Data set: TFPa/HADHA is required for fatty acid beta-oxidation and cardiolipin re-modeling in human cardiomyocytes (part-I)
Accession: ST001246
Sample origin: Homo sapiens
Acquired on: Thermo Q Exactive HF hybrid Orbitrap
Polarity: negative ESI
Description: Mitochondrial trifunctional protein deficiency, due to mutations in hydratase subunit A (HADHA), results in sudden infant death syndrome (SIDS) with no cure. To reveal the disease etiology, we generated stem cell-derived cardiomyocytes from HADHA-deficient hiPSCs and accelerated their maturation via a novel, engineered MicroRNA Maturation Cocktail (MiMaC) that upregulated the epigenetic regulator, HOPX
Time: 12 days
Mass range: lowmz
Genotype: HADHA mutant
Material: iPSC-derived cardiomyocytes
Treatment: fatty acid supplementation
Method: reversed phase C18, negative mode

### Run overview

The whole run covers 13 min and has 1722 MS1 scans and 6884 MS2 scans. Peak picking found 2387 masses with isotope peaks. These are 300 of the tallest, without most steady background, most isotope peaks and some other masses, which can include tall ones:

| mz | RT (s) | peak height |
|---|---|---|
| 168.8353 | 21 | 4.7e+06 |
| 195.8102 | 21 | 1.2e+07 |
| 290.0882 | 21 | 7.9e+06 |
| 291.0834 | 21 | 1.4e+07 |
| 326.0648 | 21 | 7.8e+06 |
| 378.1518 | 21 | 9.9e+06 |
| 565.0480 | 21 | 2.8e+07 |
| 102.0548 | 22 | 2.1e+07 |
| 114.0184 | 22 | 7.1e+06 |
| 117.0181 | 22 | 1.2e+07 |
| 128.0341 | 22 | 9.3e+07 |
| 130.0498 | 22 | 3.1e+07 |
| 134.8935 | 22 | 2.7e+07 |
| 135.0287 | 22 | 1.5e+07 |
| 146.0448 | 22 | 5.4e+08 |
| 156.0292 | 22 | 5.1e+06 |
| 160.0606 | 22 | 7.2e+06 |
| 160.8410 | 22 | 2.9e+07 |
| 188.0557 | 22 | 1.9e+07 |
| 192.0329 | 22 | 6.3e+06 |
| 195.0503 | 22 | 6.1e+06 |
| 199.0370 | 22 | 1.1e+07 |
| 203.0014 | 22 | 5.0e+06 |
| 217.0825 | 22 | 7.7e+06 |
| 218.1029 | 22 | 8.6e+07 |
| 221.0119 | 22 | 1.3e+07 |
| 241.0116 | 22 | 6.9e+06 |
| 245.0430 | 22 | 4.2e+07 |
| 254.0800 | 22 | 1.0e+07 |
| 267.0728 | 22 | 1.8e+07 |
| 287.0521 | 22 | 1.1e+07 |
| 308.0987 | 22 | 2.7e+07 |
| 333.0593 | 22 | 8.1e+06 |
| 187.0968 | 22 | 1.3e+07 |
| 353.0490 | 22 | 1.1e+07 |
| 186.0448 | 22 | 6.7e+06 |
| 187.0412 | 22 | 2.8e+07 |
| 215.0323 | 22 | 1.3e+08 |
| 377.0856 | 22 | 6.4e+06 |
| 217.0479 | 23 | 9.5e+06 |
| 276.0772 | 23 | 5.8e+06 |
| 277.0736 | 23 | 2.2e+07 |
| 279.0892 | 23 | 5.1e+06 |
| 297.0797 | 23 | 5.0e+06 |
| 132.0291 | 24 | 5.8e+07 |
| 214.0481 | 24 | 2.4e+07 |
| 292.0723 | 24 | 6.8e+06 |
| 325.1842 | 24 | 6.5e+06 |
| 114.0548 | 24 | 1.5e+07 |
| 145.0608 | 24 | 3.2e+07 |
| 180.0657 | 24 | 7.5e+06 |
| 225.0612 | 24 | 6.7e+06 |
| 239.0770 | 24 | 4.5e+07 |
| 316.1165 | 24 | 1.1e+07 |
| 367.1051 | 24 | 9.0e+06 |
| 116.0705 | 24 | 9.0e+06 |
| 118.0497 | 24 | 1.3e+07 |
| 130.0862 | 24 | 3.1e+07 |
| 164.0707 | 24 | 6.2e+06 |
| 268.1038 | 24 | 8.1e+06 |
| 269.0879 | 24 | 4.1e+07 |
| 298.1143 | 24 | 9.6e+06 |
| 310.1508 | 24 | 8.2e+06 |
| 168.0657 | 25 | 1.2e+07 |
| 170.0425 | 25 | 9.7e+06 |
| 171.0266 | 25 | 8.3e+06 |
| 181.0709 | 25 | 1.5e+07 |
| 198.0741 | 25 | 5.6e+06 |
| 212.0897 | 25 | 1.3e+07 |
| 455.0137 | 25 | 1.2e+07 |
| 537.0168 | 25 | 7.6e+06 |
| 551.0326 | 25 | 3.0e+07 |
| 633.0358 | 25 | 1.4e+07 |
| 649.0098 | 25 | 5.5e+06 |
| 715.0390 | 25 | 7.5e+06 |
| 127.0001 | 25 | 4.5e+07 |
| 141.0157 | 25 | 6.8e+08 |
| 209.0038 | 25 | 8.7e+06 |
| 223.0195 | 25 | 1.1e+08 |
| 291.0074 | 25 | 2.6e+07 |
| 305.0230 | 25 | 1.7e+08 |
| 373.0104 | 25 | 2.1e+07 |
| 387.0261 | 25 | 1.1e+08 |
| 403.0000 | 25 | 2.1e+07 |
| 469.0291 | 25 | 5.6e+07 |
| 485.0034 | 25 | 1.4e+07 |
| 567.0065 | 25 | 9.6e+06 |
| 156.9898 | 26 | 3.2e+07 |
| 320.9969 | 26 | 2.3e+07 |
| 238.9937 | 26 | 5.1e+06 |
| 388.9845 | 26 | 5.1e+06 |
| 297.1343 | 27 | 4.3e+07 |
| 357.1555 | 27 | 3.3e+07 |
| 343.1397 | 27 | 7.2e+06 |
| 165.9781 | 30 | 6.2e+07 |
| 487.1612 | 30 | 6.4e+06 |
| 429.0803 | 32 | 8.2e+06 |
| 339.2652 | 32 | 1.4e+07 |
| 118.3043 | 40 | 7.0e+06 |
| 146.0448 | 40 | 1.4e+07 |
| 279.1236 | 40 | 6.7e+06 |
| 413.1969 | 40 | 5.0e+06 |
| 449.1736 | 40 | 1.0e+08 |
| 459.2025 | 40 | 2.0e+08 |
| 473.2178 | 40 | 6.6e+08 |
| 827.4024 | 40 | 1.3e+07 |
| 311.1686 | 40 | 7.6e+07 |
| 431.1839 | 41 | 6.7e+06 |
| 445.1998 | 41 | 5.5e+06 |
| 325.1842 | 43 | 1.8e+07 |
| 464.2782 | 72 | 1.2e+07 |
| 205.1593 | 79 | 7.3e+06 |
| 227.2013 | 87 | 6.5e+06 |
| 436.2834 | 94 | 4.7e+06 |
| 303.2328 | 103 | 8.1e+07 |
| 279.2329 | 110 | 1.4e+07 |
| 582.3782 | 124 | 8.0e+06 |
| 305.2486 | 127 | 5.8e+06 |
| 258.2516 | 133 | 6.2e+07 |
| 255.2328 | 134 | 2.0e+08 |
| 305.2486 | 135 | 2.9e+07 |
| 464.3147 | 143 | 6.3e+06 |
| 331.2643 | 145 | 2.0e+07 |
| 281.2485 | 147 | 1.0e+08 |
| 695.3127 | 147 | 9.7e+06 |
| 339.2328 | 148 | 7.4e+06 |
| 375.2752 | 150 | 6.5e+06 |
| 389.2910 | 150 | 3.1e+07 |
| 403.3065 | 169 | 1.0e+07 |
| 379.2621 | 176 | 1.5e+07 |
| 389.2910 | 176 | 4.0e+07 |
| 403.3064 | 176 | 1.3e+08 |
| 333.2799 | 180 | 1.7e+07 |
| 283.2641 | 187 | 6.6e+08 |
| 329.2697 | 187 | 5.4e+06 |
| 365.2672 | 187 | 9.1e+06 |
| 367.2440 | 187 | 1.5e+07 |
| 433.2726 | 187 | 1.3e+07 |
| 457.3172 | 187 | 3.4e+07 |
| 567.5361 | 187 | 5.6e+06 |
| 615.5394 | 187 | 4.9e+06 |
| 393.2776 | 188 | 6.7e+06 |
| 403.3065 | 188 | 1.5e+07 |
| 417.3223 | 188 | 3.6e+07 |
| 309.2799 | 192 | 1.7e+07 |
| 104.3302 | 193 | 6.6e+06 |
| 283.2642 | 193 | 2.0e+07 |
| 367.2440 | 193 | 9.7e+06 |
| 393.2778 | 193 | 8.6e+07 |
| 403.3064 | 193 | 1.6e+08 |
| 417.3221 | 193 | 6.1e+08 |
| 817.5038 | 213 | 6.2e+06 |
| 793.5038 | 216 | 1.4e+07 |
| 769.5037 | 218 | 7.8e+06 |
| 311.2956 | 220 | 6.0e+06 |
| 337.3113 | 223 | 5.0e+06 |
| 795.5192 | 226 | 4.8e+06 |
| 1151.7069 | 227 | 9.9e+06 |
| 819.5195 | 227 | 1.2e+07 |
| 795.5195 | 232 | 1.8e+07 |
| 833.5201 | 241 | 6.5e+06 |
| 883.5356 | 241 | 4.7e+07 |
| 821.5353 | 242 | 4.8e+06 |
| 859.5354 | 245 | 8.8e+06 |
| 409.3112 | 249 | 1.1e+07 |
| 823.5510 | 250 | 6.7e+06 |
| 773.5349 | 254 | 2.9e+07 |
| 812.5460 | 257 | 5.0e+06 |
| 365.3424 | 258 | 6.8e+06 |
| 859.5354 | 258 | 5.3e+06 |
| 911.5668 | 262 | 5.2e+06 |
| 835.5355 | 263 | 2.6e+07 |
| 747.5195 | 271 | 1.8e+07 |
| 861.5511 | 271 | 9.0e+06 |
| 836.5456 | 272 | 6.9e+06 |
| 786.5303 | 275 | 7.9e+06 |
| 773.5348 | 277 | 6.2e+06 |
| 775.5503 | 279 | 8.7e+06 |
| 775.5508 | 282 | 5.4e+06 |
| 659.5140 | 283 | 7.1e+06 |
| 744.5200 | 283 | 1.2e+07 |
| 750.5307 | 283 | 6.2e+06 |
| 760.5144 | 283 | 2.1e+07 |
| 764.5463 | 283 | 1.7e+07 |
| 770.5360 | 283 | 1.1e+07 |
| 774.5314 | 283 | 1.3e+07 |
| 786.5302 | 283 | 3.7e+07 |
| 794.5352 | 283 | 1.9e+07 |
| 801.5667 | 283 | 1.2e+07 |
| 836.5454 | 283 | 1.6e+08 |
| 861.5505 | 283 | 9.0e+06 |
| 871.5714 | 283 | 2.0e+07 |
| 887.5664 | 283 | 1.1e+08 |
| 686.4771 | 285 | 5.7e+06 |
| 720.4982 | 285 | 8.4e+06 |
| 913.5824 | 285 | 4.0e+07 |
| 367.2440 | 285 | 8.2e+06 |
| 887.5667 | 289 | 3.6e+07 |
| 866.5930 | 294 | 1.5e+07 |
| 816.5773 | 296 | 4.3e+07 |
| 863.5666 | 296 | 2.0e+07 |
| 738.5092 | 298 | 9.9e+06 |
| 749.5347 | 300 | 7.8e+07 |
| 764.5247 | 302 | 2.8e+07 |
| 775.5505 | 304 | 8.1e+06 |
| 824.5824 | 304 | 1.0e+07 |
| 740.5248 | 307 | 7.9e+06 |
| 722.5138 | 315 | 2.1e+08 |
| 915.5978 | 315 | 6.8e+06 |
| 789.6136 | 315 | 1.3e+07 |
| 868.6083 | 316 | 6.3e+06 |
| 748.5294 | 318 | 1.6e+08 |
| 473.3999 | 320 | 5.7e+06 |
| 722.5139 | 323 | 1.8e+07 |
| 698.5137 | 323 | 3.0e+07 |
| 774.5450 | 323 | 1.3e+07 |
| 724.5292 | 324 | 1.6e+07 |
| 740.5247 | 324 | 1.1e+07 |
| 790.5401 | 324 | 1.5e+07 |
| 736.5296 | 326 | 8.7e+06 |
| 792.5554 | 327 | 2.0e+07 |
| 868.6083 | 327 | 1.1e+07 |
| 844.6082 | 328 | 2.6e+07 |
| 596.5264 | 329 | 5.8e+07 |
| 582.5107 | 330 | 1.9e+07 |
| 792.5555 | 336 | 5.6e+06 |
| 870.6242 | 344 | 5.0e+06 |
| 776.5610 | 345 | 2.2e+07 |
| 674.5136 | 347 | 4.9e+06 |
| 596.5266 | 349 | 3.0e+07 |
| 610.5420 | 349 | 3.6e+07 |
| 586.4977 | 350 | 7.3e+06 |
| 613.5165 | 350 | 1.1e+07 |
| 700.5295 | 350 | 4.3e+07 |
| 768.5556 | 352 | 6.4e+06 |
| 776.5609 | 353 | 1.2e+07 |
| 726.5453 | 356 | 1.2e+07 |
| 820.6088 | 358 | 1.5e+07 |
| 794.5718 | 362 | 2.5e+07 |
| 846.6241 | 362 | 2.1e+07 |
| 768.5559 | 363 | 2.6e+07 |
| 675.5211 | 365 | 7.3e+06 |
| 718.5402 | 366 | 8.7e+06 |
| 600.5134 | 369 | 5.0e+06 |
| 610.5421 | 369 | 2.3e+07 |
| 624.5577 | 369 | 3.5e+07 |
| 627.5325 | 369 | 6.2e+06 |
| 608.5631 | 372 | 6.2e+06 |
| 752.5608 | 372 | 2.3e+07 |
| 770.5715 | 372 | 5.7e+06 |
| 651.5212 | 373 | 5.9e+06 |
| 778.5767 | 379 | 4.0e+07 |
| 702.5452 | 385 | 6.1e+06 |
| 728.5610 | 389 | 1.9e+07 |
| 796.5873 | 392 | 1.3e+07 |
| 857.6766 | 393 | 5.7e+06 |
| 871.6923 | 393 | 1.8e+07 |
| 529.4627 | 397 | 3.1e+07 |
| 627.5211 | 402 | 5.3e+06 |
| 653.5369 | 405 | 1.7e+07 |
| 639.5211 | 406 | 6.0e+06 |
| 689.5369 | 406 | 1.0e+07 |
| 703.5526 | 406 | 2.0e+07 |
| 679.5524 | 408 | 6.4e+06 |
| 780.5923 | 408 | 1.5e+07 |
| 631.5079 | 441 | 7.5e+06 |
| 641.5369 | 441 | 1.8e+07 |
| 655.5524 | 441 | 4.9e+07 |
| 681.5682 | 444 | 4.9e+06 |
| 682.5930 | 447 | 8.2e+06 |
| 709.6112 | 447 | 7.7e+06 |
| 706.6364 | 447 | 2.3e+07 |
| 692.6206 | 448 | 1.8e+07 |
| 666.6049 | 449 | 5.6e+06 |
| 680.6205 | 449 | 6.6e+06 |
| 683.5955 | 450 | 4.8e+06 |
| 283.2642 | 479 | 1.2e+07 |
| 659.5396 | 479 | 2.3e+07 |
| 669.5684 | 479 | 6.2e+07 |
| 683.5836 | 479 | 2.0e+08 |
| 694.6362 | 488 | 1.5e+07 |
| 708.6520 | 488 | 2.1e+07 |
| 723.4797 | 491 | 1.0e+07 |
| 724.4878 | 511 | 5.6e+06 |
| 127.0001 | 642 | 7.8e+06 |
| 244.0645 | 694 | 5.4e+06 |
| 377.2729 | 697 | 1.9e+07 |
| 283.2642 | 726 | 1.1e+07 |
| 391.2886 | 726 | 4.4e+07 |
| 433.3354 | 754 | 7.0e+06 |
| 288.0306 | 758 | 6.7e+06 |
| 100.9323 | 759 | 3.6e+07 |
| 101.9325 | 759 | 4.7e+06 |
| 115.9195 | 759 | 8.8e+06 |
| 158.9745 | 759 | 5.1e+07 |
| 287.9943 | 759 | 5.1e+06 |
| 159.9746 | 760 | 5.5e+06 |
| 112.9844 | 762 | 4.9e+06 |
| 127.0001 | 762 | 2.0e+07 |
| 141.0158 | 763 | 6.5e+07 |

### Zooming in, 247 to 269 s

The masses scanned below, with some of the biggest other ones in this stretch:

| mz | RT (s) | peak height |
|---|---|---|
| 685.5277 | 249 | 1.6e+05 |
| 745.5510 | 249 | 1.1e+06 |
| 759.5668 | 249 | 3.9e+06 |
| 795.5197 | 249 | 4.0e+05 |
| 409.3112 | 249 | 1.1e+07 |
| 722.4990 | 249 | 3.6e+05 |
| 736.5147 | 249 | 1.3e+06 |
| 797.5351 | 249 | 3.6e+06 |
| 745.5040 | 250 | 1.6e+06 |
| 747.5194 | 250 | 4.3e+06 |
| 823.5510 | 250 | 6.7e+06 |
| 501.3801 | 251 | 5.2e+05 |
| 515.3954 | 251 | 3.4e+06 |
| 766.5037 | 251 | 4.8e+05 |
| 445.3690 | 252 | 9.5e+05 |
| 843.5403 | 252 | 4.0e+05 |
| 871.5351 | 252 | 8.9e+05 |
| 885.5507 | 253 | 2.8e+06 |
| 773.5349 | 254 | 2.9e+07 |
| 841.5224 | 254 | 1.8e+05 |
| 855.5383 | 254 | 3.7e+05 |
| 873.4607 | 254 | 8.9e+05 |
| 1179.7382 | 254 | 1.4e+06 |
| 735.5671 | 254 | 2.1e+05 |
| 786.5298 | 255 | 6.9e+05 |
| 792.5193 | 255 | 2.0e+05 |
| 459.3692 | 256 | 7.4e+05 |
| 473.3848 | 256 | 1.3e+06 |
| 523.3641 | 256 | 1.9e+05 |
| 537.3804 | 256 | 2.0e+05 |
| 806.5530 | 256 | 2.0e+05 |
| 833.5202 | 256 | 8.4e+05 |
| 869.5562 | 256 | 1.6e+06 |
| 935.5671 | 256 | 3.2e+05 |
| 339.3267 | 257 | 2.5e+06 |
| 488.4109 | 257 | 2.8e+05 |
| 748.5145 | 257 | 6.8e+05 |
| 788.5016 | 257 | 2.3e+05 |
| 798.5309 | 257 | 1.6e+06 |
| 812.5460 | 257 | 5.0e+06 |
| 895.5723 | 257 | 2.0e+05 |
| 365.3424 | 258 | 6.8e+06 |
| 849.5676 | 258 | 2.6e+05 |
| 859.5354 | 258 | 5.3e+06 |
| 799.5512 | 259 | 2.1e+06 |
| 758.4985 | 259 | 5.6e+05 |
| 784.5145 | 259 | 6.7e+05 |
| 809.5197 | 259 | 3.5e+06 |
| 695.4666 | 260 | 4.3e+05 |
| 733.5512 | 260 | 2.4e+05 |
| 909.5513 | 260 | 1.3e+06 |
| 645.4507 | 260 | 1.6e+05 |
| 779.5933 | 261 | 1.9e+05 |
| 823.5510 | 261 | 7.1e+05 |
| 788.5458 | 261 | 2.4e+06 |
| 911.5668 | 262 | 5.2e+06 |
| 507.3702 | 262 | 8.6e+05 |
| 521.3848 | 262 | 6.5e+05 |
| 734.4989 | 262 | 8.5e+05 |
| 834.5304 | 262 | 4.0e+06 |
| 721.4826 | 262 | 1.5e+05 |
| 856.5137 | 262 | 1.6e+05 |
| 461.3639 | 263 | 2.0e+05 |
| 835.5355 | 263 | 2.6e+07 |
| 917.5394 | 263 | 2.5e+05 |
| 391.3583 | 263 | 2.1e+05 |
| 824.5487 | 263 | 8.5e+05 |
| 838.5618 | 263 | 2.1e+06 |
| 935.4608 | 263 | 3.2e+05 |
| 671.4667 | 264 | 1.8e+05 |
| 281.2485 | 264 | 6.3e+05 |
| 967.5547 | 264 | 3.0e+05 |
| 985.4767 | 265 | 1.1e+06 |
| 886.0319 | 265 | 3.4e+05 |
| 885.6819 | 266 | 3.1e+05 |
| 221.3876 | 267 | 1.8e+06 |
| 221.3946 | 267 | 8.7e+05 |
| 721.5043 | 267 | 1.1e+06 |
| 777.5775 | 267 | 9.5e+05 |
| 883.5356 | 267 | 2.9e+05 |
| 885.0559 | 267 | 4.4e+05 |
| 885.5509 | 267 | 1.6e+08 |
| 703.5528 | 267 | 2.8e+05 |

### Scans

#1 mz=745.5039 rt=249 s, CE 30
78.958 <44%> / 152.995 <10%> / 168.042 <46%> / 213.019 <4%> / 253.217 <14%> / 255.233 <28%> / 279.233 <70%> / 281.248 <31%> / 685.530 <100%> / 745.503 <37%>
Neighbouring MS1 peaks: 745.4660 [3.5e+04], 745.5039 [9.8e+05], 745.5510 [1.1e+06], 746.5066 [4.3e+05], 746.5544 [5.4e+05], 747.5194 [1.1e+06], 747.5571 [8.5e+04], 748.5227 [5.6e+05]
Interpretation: Ion formula C40H74O10P-; adduct and structure open. Estimated probability 0.94. Likely class: Glycerophospholipids. The spectrum may be mixed.
Peaks: m/z 152.995 C3H6O5P- | m/z 168.042 C8H8O4-• | m/z 253.217 C16H29O2- | m/z 255.233 C16H31O2- | m/z 279.233 C18H31O2- | m/z 281.248 C18H33O2- | m/z 745.503 C40H74O10P- precursor

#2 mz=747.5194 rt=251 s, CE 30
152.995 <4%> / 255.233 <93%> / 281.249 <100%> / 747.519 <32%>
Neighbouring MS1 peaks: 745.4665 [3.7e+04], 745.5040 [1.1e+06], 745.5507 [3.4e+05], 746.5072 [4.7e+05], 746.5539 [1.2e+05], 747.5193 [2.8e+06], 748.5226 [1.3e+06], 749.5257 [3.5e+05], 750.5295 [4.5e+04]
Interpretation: Fragments are those of a phosphatidylglycerol (or its isomer BMP). Mass fits PG 16:0_18:1, C40H77O10P, as [M-H]-.
Peaks: m/z 255.233 C16H31O2- | m/z 281.249 C18H33O2- | m/z 747.519 C40H76O10P- precursor

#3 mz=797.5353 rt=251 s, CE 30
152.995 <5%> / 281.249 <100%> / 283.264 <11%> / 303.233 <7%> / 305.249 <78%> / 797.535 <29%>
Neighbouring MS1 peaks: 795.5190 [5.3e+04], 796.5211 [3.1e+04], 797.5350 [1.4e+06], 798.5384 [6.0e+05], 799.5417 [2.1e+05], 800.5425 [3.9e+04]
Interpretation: Level 3: PG 18:1_20:3 | C44H79O10P | [M-H]-.
Peaks: m/z 152.995 C3H6O5P- | m/z 281.249 C18H33O2- | m/z 283.264 C18H35O2- | m/z 303.233 C20H31O2- | m/z 305.249 C20H33O2- | m/z 797.535 C44H78O10P- precursor

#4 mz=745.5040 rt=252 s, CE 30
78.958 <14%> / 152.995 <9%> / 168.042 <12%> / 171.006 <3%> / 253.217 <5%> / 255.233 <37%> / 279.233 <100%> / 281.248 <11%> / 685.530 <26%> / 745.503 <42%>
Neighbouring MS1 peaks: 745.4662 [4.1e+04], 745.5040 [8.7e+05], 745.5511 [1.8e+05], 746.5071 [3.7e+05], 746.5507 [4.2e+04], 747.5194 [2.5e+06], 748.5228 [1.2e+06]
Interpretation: PG 16:0_18:2, C40H75O10P, [M-H]-; phosphatidylglycerol (or its isomer BMP) by its class-specific fragments. Chain lengths come from the fragments; sn-positions and double-bond positions are open.
Peaks: m/z 168.042 C8H8O4-• | m/z 253.217 C16H29O2- | m/z 255.233 C16H31O2- | m/z 279.233 C18H31O2- | m/z 281.248 C18H33O2- | m/z 745.503 C40H74O10P- precursor

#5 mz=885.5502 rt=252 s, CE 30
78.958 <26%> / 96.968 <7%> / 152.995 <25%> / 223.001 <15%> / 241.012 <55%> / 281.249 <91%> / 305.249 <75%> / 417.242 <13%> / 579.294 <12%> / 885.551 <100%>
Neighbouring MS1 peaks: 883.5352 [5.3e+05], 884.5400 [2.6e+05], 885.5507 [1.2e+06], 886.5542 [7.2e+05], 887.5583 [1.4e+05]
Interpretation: Fragments are those of a phosphatidylinositol. Mass fits PI 18:1_20:3, C47H83O13P, as [M-H]-. Double-bond positions are not determined.
Peaks: m/z 152.995 C3H6O5P- | m/z 223.001 C6H8O7P- | m/z 241.012 C6H10O8P- | m/z 281.249 C18H33O2- | m/z 305.249 C20H33O2- | m/z 417.242 C21H38O6P- | m/z 579.294 C27H48O11P- | m/z 885.551 C47H82O13P- precursor

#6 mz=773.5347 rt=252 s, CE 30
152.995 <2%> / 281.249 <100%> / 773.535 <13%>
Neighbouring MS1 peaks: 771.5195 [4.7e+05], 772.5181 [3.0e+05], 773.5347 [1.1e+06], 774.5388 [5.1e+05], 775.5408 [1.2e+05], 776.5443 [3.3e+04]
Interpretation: Likely formula C42H79O10P ([M-H]-, ion C42H78O10P-). Estimated probability 0.93.
Peaks: m/z 281.249 C18H33O2- | m/z 773.535 C42H78O10P- precursor

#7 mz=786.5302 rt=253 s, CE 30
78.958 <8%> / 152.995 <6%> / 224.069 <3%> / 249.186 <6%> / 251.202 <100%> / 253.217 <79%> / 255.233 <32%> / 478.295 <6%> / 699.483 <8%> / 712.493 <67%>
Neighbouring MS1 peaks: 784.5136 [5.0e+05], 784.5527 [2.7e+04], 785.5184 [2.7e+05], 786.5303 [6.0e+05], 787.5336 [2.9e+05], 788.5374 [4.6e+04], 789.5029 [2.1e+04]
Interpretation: Lipid: PC 16:1_16:2 (C40H74NO8P, [M+CH3COO]-).
Peaks: m/z 249.186 C16H25O2- | m/z 251.202 C16H27O2- | m/z 253.217 C16H29O2- | m/z 255.233 C16H31O2- | m/z 478.295 C23H45NO7P- | m/z 712.493 C39H71NO8P- (loss of C3H6O2)

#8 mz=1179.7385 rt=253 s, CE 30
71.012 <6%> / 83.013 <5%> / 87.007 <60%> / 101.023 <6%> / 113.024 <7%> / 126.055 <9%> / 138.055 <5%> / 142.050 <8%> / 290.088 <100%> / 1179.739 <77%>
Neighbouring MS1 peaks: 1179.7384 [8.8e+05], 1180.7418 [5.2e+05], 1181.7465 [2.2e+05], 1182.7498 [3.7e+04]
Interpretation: Likely formula C59H108N2O21 ([M-H]-, ion C59H107N2O21-). Estimated probability 0.92.
Chance of each structure for C59H108N2O21 [M-H]-: GM3 d18:1/18:0, CCCCCCCCCCCCCC=CC(O)C(COC1OC(CO)C(OC2OC(CO)C(O)C(OC3(C(=O)O)CC(O)C(NC(C)=O)C(C(O)C(O)CO)O3)C2O)C(O)C1O)NC(=O)CCCCCCCCCCCCCCCCC (0.27) | GM3 d20:1/16:0, CCCCCCCCCCCCCCCC=CC(O)C(COC1OC(CO)C(OC2OC(CO)C(O)C(OC3(C(=O)O)CC(O)C(NC(C)=O)C(C(O)C(O)CO)O3)C2O)C(O)C1O)NC(=O)CCCCCCCCCCCCCCC (0.13) | CCCCCCCCCCCCCCCCC=CC(O)C(COC1OC(CO)C(OC2OC(CO)C(O)C(OC3(C(=O)O)CC(O)C(NC(C)=O)C(C(O)C(O)CO)O3)C2O)C(O)C1O)NC(=O)CCCCCCCCCCCCCC (0.04) | CCCCCCCCCCCCCCCCCC=CC(O)C(COC1OC(CO)C(OC2OC(CO)C(O)C(OC3(C(=O)O)CC(O)C(NC(C)=O)C(C(O)C(O)CO)O3)C2O)C(O)C1O)NC(=O)CCCCCCCCCCCCC (0.04) | CCCCCCCCCCC=CC(O)C(COC1OC(CO)C(OC2OC(CO)C(O)C(OC3(C(=O)O)CC(O)C(NC(C)=O)C(C(O)C(O)CO)O3)C2O)C(O)C1O)NC(=O)CCCCCCCCCCCCCCCCCCCC (0.03) | other (0.49)
Peaks: m/z 113.024 C5H5O3- | m/z 138.055 C7H8NO2- | m/z 290.088 C11H16NO8- | m/z 1179.739 C59H107N2O21- precursor

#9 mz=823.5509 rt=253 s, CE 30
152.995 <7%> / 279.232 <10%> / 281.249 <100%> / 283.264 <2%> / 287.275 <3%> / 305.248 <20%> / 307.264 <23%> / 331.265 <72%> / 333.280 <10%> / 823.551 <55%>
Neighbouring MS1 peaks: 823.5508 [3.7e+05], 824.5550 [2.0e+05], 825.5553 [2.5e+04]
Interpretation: Level 3: PG 18:1_22:4 | C46H81O10P | [M-H]-. Chain lengths come from the fragments; sn-positions and double-bond positions are open.
Peaks: m/z 152.995 C3H6O5P- | m/z 279.232 C18H31O2- | m/z 281.249 C18H33O2- | m/z 305.248 C20H33O2- | m/z 307.264 C20H35O2- | m/z 331.265 C22H35O2- | m/z 333.280 C22H37O2- | m/z 823.551 C46H80O10P- precursor

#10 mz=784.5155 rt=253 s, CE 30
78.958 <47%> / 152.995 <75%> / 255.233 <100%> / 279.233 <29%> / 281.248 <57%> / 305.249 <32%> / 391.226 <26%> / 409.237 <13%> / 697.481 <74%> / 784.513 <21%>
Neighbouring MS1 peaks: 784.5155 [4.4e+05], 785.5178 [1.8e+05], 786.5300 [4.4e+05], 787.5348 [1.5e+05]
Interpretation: [M-H]- of PS 36:3, C42H76NO10P (rule-based lipid annotation). Only the total of carbons and double bonds is known.
Peaks: m/z 152.995 C3H6O5P- | m/z 255.233 C16H31O2- | m/z 279.233 C18H31O2- | m/z 281.248 C18H33O2- | m/z 305.249 C20H33O2- | m/z 391.226 C19H36O6P- | m/z 409.237 C19H38O7P- | m/z 697.481 C39H70O8P- (loss of C3H5NO2) | m/z 784.513 C42H75NO10P- precursor

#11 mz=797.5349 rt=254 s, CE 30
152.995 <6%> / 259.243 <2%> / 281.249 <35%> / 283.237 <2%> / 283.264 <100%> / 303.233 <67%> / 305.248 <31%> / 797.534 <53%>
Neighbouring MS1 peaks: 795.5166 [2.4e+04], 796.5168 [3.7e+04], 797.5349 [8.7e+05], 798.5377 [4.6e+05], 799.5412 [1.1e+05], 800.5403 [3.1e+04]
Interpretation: PG 38:4, C44H79O10P, [M-H]-; phosphatidylglycerol (or its isomer BMP) by its class-specific fragments.
Peaks: m/z 152.995 C3H6O5P- | m/z 281.249 C18H33O2- | m/z 283.264 C18H35O2- | m/z 303.233 C20H31O2- | m/z 305.248 C20H33O2- | m/z 797.534 C44H78O10P- precursor

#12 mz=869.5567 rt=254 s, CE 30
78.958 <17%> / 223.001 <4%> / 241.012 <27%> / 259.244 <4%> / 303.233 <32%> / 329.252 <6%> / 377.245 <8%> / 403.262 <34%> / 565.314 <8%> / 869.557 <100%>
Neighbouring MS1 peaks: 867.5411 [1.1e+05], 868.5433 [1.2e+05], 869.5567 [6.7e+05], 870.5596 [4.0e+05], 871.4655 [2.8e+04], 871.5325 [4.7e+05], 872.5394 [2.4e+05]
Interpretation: Ion formula C47H82O12P-; adduct and structure open. Estimated probability 1.00. Likely class: Glycerophospholipids.
Peaks: m/z 223.001 C6H8O7P- | m/z 241.012 C6H10O8P- | m/z 259.244 C19H31- | m/z 303.233 C20H31O2- | m/z 403.262 C21H40O5P- | m/z 565.314 C27H50O10P- | m/z 869.557 C47H82O12P- precursor

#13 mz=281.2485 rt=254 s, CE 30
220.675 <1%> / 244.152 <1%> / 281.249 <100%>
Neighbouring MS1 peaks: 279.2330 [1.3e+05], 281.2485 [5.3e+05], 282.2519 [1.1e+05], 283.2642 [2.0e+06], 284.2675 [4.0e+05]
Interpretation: Ion formula C18H33O2-; adduct and structure open. May be an in-source fragment.

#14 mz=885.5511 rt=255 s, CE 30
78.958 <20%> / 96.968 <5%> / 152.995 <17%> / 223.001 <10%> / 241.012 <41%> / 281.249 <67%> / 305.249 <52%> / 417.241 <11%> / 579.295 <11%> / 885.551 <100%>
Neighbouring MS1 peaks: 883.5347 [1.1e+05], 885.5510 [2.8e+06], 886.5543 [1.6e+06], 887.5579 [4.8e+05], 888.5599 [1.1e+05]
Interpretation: [M-H]- of PI 18:1_20:3, C47H83O13P (rule-based lipid annotation).
Peaks: m/z 152.995 C3H6O5P- | m/z 223.001 C6H8O7P- | m/z 241.012 C6H10O8P- | m/z 281.249 C18H33O2- | m/z 305.249 C20H33O2- | m/z 417.241 C21H38O6P- | m/z 579.295 C27H48O11P- | m/z 885.551 C47H82O13P- precursor

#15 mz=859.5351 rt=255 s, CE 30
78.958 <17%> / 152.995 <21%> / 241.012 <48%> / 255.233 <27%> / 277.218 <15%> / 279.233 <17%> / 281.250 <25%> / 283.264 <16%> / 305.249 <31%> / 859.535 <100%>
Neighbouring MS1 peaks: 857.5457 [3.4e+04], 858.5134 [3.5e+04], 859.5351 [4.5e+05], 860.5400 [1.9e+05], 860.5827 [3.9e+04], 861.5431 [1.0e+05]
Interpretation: Level 3: PI 36:3 | C45H81O13P | [M-H]-.
Peaks: m/z 152.995 C3H6O5P- | m/z 241.012 C6H10O8P- | m/z 255.233 C16H31O2- | m/z 277.218 C18H29O2- | m/z 279.233 C18H31O2- | m/z 283.264 C18H35O2- | m/z 305.249 C20H33O2- | m/z 859.535 C45H80O13P- precursor

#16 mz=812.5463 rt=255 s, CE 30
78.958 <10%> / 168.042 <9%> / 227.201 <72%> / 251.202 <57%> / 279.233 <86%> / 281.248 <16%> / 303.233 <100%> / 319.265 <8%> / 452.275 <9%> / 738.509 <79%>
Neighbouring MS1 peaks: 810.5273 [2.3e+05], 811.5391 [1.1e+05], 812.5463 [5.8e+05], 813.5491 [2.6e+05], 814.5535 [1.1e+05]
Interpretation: PC 34:4, C42H76NO8P, [M+CH3COO]-; phosphatidylcholine by its class-specific fragments.
Peaks: m/z 227.201 C14H27O2- | m/z 251.202 C16H27O2- | m/z 279.233 C18H31O2- | m/z 281.248 C18H33O2- | m/z 303.233 C20H31O2- | m/z 319.265 C21H35O2- | m/z 738.509 C41H73NO8P- (loss of C3H6O2)

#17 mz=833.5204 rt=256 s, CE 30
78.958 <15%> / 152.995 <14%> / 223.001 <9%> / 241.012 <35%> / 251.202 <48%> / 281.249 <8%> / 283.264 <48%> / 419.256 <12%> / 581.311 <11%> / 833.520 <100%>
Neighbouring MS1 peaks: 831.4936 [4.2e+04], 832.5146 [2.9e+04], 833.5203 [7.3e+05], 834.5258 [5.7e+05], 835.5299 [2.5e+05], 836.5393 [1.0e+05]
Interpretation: Fragments are those of a phosphatidylinositol. Mass fits PI 16:2_18:0, C43H79O13P, as [M-H]-.
Peaks: m/z 152.995 C3H6O5P- | m/z 223.001 C6H8O7P- | m/z 241.012 C6H10O8P- | m/z 251.202 C16H27O2- | m/z 281.249 C18H33O2- | m/z 283.264 C18H35O2- | m/z 419.256 C21H40O6P- | m/z 833.520 C43H78O13P- precursor

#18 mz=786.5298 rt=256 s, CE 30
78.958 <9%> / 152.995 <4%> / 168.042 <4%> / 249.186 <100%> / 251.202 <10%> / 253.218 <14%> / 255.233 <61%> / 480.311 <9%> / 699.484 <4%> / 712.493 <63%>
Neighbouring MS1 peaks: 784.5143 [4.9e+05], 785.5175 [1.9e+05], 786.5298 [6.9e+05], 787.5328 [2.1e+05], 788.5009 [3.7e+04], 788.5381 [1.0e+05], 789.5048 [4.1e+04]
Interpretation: Lipid: PC 16:0_16:3 (C40H74NO8P, [M+CH3COO]-).
Peaks: m/z 152.995 C3H6O5P- | m/z 168.042 C4H11NO4P- | m/z 249.186 C16H25O2- | m/z 251.202 C16H27O2- | m/z 253.218 C16H29O2- | m/z 255.233 C16H31O2- | m/z 712.493 C39H71NO8P- (loss of C3H6O2)

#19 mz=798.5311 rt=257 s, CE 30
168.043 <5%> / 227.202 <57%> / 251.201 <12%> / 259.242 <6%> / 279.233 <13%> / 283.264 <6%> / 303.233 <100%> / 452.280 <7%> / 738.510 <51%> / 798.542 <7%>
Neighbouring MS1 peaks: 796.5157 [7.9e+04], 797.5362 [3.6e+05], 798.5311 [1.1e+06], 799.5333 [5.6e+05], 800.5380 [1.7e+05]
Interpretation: Appears at about the same time as scan 16, and together they fit one molecule, C42H76NO8P, as [M+CH3COO]- there and [M+HCOO]- here. The fragments point to phosphatidylcholine: PC 14:0_20:4, C42H76NO8P, [M+HCOO]-.
Peaks: m/z 168.043 C4H11NO4P- | m/z 227.202 C14H27O2- | m/z 251.201 C16H27O2- | m/z 259.242 C19H31- | m/z 279.233 C18H31O2- | m/z 283.264 C18H35O2- | m/z 303.233 C20H31O2-

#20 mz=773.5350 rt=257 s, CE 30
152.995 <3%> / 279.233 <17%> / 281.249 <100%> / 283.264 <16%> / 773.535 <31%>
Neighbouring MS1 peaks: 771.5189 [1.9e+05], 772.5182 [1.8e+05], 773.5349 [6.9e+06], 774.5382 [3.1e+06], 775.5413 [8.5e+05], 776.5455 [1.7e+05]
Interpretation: Lipid: PG 18:1_18:1 (C42H79O10P, [M-H]-).
Peaks: m/z 279.233 C18H31O2- | m/z 281.249 C18H33O2- | m/z 283.264 C18H35O2- | m/z 773.535 C42H78O10P- precursor

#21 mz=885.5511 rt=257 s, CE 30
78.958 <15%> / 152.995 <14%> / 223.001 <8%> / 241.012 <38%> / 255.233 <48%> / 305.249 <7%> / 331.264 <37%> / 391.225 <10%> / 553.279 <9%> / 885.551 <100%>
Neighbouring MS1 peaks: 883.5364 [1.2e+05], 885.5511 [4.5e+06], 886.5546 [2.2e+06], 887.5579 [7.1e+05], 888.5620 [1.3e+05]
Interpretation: Fragments are those of a phosphatidylinositol. Mass fits PI 16:0_22:4, C47H83O13P, as [M-H]-.
Peaks: m/z 152.995 C3H6O5P- | m/z 223.001 C6H8O7P- | m/z 241.012 C6H10O8P- | m/z 255.233 C16H31O2- | m/z 305.249 C20H33O2- | m/z 331.264 C22H35O2- | m/z 391.225 C19H36O6P- | m/z 553.279 C25H46O11P- | m/z 885.551 C47H82O13P- precursor

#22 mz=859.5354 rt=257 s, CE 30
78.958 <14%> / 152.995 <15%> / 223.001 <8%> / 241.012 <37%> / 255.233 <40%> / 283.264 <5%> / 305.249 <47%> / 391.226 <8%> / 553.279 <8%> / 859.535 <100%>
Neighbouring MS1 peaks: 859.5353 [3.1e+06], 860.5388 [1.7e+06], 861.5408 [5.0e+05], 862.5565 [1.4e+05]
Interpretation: The fragments point to phosphatidylinositol: PI 16:0_20:3, C45H81O13P, [M-H]-.
Peaks: m/z 152.995 C3H6O5P- | m/z 223.001 C6H8O7P- | m/z 241.012 C6H10O8P- | m/z 255.233 C16H31O2- | m/z 283.264 C18H35O2- | m/z 305.249 C20H33O2- | m/z 391.226 C19H36O6P- | m/z 553.279 C25H46O11P- | m/z 859.535 C45H80O13P- precursor

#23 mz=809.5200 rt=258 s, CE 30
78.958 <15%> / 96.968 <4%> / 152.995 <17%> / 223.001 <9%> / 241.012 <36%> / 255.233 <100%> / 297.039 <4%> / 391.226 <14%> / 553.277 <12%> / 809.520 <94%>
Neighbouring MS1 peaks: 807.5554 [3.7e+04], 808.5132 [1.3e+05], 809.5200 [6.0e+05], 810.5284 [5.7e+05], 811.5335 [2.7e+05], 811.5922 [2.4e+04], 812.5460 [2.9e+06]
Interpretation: [M-H]- of PI 16:0_16:0, C41H79O13P (rule-based lipid annotation).
Peaks: m/z 152.995 C3H6O5P- | m/z 223.001 C6H8O7P- | m/z 241.012 C6H10O8P- | m/z 255.233 C16H31O2- | m/z 297.039 C9H14O9P- | m/z 391.226 C19H36O6P- | m/z 553.277 C25H46O11P- | m/z 809.520 C41H78O13P- precursor

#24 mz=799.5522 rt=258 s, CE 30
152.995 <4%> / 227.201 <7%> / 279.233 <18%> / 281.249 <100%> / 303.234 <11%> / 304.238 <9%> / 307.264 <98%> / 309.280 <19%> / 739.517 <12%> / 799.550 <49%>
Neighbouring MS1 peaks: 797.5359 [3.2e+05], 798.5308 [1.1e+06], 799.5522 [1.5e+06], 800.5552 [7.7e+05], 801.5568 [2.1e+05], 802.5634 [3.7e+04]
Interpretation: The fragments point to phosphatidylglycerol (or its isomer BMP): PG 18:1_20:2, C44H81O10P, [M-H]-.
Peaks: m/z 279.233 C18H31O2- | m/z 281.249 C18H33O2- | m/z 303.234 C20H31O2- | m/z 307.264 C20H35O2- | m/z 309.280 C20H37O2- | m/z 799.550 C44H80O10P- precursor

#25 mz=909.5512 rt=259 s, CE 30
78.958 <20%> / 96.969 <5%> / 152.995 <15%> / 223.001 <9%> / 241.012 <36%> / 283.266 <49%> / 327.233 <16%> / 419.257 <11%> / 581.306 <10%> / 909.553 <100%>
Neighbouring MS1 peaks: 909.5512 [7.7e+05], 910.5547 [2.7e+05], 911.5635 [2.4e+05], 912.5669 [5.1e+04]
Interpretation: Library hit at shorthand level: PI 40:6 | C49H83O13P | [M-H]-.
Peaks: m/z 152.995 C3H6O5P- | m/z 223.001 C6H8O7P- | m/z 241.012 C6H10O8P- | m/z 327.233 C22H31O2- | m/z 419.257 C21H40O6P- | m/z 909.553 C49H82O13P- precursor

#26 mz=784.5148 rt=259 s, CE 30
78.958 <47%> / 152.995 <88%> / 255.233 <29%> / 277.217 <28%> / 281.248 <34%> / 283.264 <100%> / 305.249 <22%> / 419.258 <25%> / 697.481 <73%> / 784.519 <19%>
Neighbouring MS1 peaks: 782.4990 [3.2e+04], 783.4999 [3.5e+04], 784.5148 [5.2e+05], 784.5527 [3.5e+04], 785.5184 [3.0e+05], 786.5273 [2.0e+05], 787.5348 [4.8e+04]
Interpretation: Level 3: PS 36:3 | C42H76NO10P | [M-H]-.
Peaks: m/z 152.995 C3H6O5P- | m/z 255.233 C16H31O2- | m/z 277.217 C18H29O2- | m/z 281.248 C18H33O2- | m/z 283.264 C18H35O2- | m/z 305.249 C20H33O2- | m/z 419.258 C28H35O3- | m/z 697.481 C39H70O8P- (loss of C3H5NO2) | m/z 784.519 C42H75NO10P- precursor

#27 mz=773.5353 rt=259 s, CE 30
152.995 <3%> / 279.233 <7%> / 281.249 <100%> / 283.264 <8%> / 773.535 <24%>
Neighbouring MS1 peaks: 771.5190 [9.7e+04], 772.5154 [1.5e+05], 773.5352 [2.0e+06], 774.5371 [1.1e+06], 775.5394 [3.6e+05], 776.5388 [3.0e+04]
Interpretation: Lipid: PG 18:1_18:1 (C42H79O10P, [M-H]-).
Peaks: m/z 279.233 C18H31O2- | m/z 281.249 C18H33O2- | m/z 283.264 C18H35O2- | m/z 773.535 C42H78O10P- precursor

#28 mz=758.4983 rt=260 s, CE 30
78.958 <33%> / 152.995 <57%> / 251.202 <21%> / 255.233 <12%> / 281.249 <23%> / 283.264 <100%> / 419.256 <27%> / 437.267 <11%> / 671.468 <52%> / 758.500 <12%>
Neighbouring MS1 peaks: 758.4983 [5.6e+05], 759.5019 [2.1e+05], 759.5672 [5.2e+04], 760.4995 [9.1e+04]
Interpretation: phosphatidylserine; PS 16:2_18:0; C40H74NO10P; [M-H]-.
Peaks: m/z 152.995 C3H6O5P- | m/z 251.202 C16H27O2- | m/z 255.233 C16H31O2- | m/z 281.249 C18H33O2- | m/z 283.264 C18H35O2- | m/z 419.256 C21H40O6P- | m/z 437.267 C21H42O7P- | m/z 758.500 C40H73NO10P- precursor

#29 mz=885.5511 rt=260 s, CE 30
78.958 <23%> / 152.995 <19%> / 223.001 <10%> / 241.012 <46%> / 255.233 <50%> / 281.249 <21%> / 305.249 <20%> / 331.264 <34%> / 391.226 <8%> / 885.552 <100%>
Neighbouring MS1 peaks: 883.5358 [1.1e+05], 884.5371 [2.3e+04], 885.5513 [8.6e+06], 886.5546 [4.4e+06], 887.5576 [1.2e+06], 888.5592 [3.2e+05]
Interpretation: [M-H]- of PI 38:4, C47H83O13P (rule-based lipid annotation). Only the total of carbons and double bonds is known.
Peaks: m/z 152.995 C3H6O5P- | m/z 223.001 C6H8O7P- | m/z 241.012 C6H10O8P- | m/z 255.233 C16H31O2- | m/z 281.249 C18H33O2- | m/z 305.249 C20H33O2- | m/z 331.264 C22H35O2- | m/z 391.226 C19H36O6P- | m/z 885.552 C47H82O13P- precursor

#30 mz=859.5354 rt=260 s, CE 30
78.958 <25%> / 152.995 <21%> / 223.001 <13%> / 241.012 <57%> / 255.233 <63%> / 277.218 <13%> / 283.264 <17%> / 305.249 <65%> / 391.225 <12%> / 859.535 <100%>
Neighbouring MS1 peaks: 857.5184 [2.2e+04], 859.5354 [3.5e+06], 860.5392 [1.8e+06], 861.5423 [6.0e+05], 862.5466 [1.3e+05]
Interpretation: PI 16:0_20:3, C45H81O13P, [M-H]-; phosphatidylinositol by its class-specific fragments.
Peaks: m/z 152.995 C3H6O5P- | m/z 223.001 C6H8O7P- | m/z 241.012 C6H10O8P- | m/z 255.233 C16H31O2- | m/z 277.218 C18H29O2- | m/z 283.264 C18H35O2- | m/z 305.249 C20H33O2- | m/z 391.225 C19H36O6P- | m/z 859.535 C45H80O13P- precursor

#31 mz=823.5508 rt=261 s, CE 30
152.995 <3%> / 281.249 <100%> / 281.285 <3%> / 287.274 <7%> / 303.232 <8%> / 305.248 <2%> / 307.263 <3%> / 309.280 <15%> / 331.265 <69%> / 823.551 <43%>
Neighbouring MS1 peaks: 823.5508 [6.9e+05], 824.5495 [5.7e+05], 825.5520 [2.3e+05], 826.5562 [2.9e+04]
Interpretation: PG 18:1_22:4, C46H81O10P, [M-H]-; phosphatidylglycerol (or its isomer BMP) by its class-specific fragments.
Peaks: m/z 281.249 C18H33O2- | m/z 287.274 C21H35- | m/z 303.232 C20H31O2- | m/z 309.280 C20H37O2- | m/z 331.265 C22H35O2- | m/z 823.551 C46H80O10P- precursor

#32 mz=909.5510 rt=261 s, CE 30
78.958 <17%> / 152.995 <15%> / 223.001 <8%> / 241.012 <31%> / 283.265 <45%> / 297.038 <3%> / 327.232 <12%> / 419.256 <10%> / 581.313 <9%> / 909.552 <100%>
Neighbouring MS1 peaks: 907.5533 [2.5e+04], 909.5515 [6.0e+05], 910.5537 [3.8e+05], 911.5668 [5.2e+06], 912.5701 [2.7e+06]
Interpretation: Fragments are those of a phosphatidylinositol. Mass fits PI 18:0_22:6, C49H83O13P, as [M-H]-.
Peaks: m/z 223.001 C6H8O7P- | m/z 241.012 C6H10O8P- | m/z 297.038 C9H14O9P- | m/z 419.256 C21H40O6P- | m/z 909.552 C49H82O13P- precursor

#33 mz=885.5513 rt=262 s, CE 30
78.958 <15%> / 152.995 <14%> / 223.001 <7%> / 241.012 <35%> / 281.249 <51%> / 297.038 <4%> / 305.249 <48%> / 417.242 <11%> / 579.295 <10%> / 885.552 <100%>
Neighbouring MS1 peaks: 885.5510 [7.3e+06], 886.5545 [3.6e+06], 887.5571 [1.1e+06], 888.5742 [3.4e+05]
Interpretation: Lipid: PI 18:1_20:3 (C47H83O13P, [M-H]-).
Peaks: m/z 152.995 C3H6O5P- | m/z 223.001 C6H8O7P- | m/z 241.012 C6H10O8P- | m/z 281.249 C18H33O2- | m/z 297.038 C9H14O9P- | m/z 305.249 C20H33O2- | m/z 417.242 C21H38O6P- | m/z 579.295 C27H48O11P- | m/z 885.552 C47H82O13P- precursor

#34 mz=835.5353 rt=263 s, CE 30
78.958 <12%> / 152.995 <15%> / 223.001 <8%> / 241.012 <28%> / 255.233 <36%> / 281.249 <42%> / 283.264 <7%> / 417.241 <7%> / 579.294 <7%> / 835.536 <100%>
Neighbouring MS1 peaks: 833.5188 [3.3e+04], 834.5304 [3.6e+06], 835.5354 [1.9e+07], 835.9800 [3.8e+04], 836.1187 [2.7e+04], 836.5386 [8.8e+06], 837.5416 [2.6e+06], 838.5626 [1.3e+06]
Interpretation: Probably PS 40:6, C46H78NO10P, as [M-H]-. What was isolated is the M+1 isotope of that ion. Estimated probability 0.85.

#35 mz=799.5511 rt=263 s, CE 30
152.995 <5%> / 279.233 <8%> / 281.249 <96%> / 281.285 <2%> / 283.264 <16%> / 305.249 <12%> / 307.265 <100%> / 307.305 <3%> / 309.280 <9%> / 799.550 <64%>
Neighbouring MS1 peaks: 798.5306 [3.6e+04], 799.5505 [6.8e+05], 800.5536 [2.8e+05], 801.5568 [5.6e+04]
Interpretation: PG 18:1_20:2, C44H81O10P, [M-H]-; phosphatidylglycerol (or its isomer BMP) by its class-specific fragments.
Peaks: m/z 152.995 C3H6O5P- | m/z 279.233 C18H31O2- | m/z 281.249 C18H33O2- | m/z 283.264 C18H35O2- | m/z 305.249 C20H33O2- | m/z 307.265 C20H35O2- | m/z 309.280 C20H37O2- | m/z 799.550 C44H80O10P- precursor

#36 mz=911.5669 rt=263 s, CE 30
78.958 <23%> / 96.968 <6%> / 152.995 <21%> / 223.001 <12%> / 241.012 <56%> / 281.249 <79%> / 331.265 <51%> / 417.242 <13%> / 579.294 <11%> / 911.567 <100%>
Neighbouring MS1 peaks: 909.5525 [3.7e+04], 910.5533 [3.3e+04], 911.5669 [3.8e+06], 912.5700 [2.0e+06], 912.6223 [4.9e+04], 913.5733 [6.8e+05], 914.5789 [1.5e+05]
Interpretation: [M-H]- of PI 18:1_22:4, C49H85O13P (rule-based lipid annotation).
Peaks: m/z 152.995 C3H6O5P- | m/z 223.001 C6H8O7P- | m/z 241.012 C6H10O8P- | m/z 281.249 C18H33O2- | m/z 331.265 C22H35O2- | m/z 417.242 C21H38O6P- | m/z 579.294 C27H48O11P- | m/z 911.567 C49H84O13P- precursor

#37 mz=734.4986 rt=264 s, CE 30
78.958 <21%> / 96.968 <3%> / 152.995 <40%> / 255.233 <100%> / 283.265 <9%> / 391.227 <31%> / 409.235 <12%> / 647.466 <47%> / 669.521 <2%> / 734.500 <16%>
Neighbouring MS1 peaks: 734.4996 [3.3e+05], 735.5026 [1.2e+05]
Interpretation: Level 3: PS 16:0_16:0 | C38H74NO10P | [M-H]-.
Peaks: m/z 152.995 C3H6O5P- | m/z 255.233 C16H31O2- | m/z 283.265 C18H35O2- | m/z 391.227 C26H31O3- | m/z 409.235 C19H38O7P- | m/z 647.466 C35H68O8P- (loss of C3H5NO2) | m/z 734.500 C38H73NO10P- precursor

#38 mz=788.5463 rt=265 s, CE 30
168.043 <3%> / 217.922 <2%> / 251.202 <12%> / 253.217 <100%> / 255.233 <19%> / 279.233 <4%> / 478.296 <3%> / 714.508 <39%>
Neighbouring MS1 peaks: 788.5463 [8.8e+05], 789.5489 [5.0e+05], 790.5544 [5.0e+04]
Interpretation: Lipid: PC 16:1_16:1 (C40H76NO8P, [M+CH3COO]-).
Peaks: m/z 251.202 C16H27O2- | m/z 253.217 C16H29O2- | m/z 255.233 C16H31O2- | m/z 714.508 C39H73NO8P- (loss of C3H6O2)

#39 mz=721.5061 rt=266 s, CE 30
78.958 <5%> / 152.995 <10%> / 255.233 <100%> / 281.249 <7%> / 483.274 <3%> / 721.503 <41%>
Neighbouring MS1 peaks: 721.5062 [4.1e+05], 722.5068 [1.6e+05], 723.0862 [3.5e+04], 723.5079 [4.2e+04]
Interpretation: phosphatidylglycerol (or its isomer BMP); PG 16:0_16:0; C38H75O10P; [M-H]-.
Peaks: m/z 152.995 C3H6O5P- | m/z 255.233 C16H31O2- | m/z 281.249 C18H33O2- | m/z 721.503 C38H74O10P- precursor

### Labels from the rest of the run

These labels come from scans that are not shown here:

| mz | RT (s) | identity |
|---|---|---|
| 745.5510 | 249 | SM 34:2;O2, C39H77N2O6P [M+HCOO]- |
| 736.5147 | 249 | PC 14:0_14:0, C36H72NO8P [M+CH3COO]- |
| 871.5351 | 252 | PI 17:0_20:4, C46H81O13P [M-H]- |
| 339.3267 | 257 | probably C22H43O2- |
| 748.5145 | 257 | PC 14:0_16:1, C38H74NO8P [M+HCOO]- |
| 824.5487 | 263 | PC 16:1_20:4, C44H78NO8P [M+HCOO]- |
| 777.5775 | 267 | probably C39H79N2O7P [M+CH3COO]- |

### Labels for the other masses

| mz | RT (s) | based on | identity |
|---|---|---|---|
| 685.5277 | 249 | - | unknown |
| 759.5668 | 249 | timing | probably [M+CH3COO]- of the molecule that gives 745.5510 (SM 34:2;O2) |
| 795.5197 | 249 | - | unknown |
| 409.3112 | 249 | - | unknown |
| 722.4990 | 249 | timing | probably [M+HCOO]- of the molecule that gives 736.5147 (PC 14:0_14:0) |
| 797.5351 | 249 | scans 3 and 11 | PG 18:1_20:3 or its isomer BMP, C44H79O10P [M-H]- |
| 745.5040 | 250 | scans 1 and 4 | PG 16:0_18:2 or its isomer BMP, C40H75O10P [M-H]- |
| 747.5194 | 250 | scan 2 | PG 16:0_18:1 or its isomer BMP, C40H77O10P [M-H]- |
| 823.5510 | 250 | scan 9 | PG 18:1_22:4 or its isomer BMP, C46H81O10P [M-H]- |
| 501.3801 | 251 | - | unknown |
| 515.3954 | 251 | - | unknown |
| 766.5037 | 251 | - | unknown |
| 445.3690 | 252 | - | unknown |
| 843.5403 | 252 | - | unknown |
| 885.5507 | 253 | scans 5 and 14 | PI 18:1_20:3, C47H83O13P [M-H]- |
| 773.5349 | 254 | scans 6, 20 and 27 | PG 18:1_18:1 or its isomer BMP, C42H79O10P [M-H]- |
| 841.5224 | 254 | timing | probably [M-H+HCOONa]- of the molecule that gives 773.5349 (PG 18:1_18:1 or its isomer BMP) |
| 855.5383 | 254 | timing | probably [M-H+CH3COONa]- of the molecule that gives 773.5349 (PG 18:1_18:1 or its isomer BMP) |
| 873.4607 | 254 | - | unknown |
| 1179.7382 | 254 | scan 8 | probably C59H108N2O21 [M-H]- |
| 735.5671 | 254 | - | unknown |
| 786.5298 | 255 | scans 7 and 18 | PC 16:1_16:2, C40H74NO8P [M+CH3COO]- |
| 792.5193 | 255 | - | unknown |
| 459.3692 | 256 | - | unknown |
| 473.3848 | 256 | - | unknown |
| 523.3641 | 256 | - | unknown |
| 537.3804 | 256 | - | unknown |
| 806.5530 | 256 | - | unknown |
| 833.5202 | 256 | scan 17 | PI 16:2_18:0, C43H79O13P [M-H]- |
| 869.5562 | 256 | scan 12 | C47H82O12P- |
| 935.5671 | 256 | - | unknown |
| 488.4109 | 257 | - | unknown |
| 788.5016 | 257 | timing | probably [M+Cl]- of the molecule that gives 812.5460 (PC 34:4) |
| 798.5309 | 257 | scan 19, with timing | probably [M+HCOO]- of the molecule that gives 812.5460 (PC 34:4) |
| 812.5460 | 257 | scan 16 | PC 34:4, C42H76NO8P [M+CH3COO]- |
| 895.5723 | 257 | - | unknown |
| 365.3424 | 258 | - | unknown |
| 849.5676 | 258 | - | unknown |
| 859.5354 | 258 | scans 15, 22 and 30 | PI 36:3, C45H81O13P [M-H]- |
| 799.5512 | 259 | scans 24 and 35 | PG 18:1_20:2 or its isomer BMP, C44H81O10P [M-H]- |
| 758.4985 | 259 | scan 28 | PS 16:2_18:0, C40H74NO10P [M-H]- |
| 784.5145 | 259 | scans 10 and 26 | PS 36:3, C42H76NO10P [M-H]- |
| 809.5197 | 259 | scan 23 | PI 16:0_16:0, C41H79O13P [M-H]- |
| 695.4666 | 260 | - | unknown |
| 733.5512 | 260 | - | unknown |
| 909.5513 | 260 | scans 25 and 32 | putatively PI 40:6, C49H83O13P [M-H]- |
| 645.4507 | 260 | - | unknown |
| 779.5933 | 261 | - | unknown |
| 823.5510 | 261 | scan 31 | PG 18:1_22:4 or its isomer BMP, C46H81O10P [M-H]- |
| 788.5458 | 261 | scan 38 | PC 16:1_16:1, C40H76NO8P [M+CH3COO]- |
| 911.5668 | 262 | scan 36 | PI 18:1_22:4, C49H85O13P [M-H]- |
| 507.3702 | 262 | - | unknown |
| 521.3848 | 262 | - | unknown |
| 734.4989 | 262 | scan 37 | PS 16:0_16:0, C38H74NO10P [M-H]- |
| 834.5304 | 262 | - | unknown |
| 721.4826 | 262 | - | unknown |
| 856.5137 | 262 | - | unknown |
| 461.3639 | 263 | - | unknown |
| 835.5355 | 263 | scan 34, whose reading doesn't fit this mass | unknown |
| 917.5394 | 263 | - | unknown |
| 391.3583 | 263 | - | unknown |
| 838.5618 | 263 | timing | probably [M+CH3COO]- of the molecule that gives 824.5487 (PC 16:1_20:4) |
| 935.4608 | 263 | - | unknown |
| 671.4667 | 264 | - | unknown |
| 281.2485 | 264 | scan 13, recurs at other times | probably C18H33O2- (perhaps background, or a peak's tail) |
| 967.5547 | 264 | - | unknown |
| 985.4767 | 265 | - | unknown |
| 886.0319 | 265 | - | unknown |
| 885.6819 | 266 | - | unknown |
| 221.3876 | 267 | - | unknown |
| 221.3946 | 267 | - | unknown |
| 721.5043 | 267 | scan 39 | PG 16:0_16:0 or its isomer BMP, C38H75O10P [M-H]- |
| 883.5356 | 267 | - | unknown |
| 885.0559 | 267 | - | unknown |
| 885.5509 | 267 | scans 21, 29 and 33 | PI 16:0_22:4, C47H83O13P [M-H]- |
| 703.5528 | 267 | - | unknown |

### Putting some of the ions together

- At 249 s, 2 masses probably come from one molecule, SM 34:2;O2 (C39H77N2O6P): 745.5510 [M+HCOO]- and 759.5668 [M+CH3COO]-.
- At 249 s, 2 masses probably come from one molecule, PC 14:0_14:0 (C36H72NO8P): 736.5147 [M+CH3COO]- and 722.4990 [M+HCOO]-.
- At 254 s, 3 masses probably come from one molecule, PG 18:1_18:1 or its isomer BMP (C42H79O10P): 773.5349 [M-H]-, 841.5224 [M-H+HCOONa]- and 855.5383 [M-H+CH3COONa]-.
- At 257 s, 3 masses probably come from one molecule, PC 34:4 (C42H76NO8P): 812.5460 [M+CH3COO]-, 798.5309 [M+HCOO]- and 788.5016 [M+Cl]-.
- At 263 s, 2 masses probably come from one molecule, PC 16:1_20:4 (C44H78NO8P): 824.5487 [M+HCOO]- and 838.5618 [M+CH3COO]-.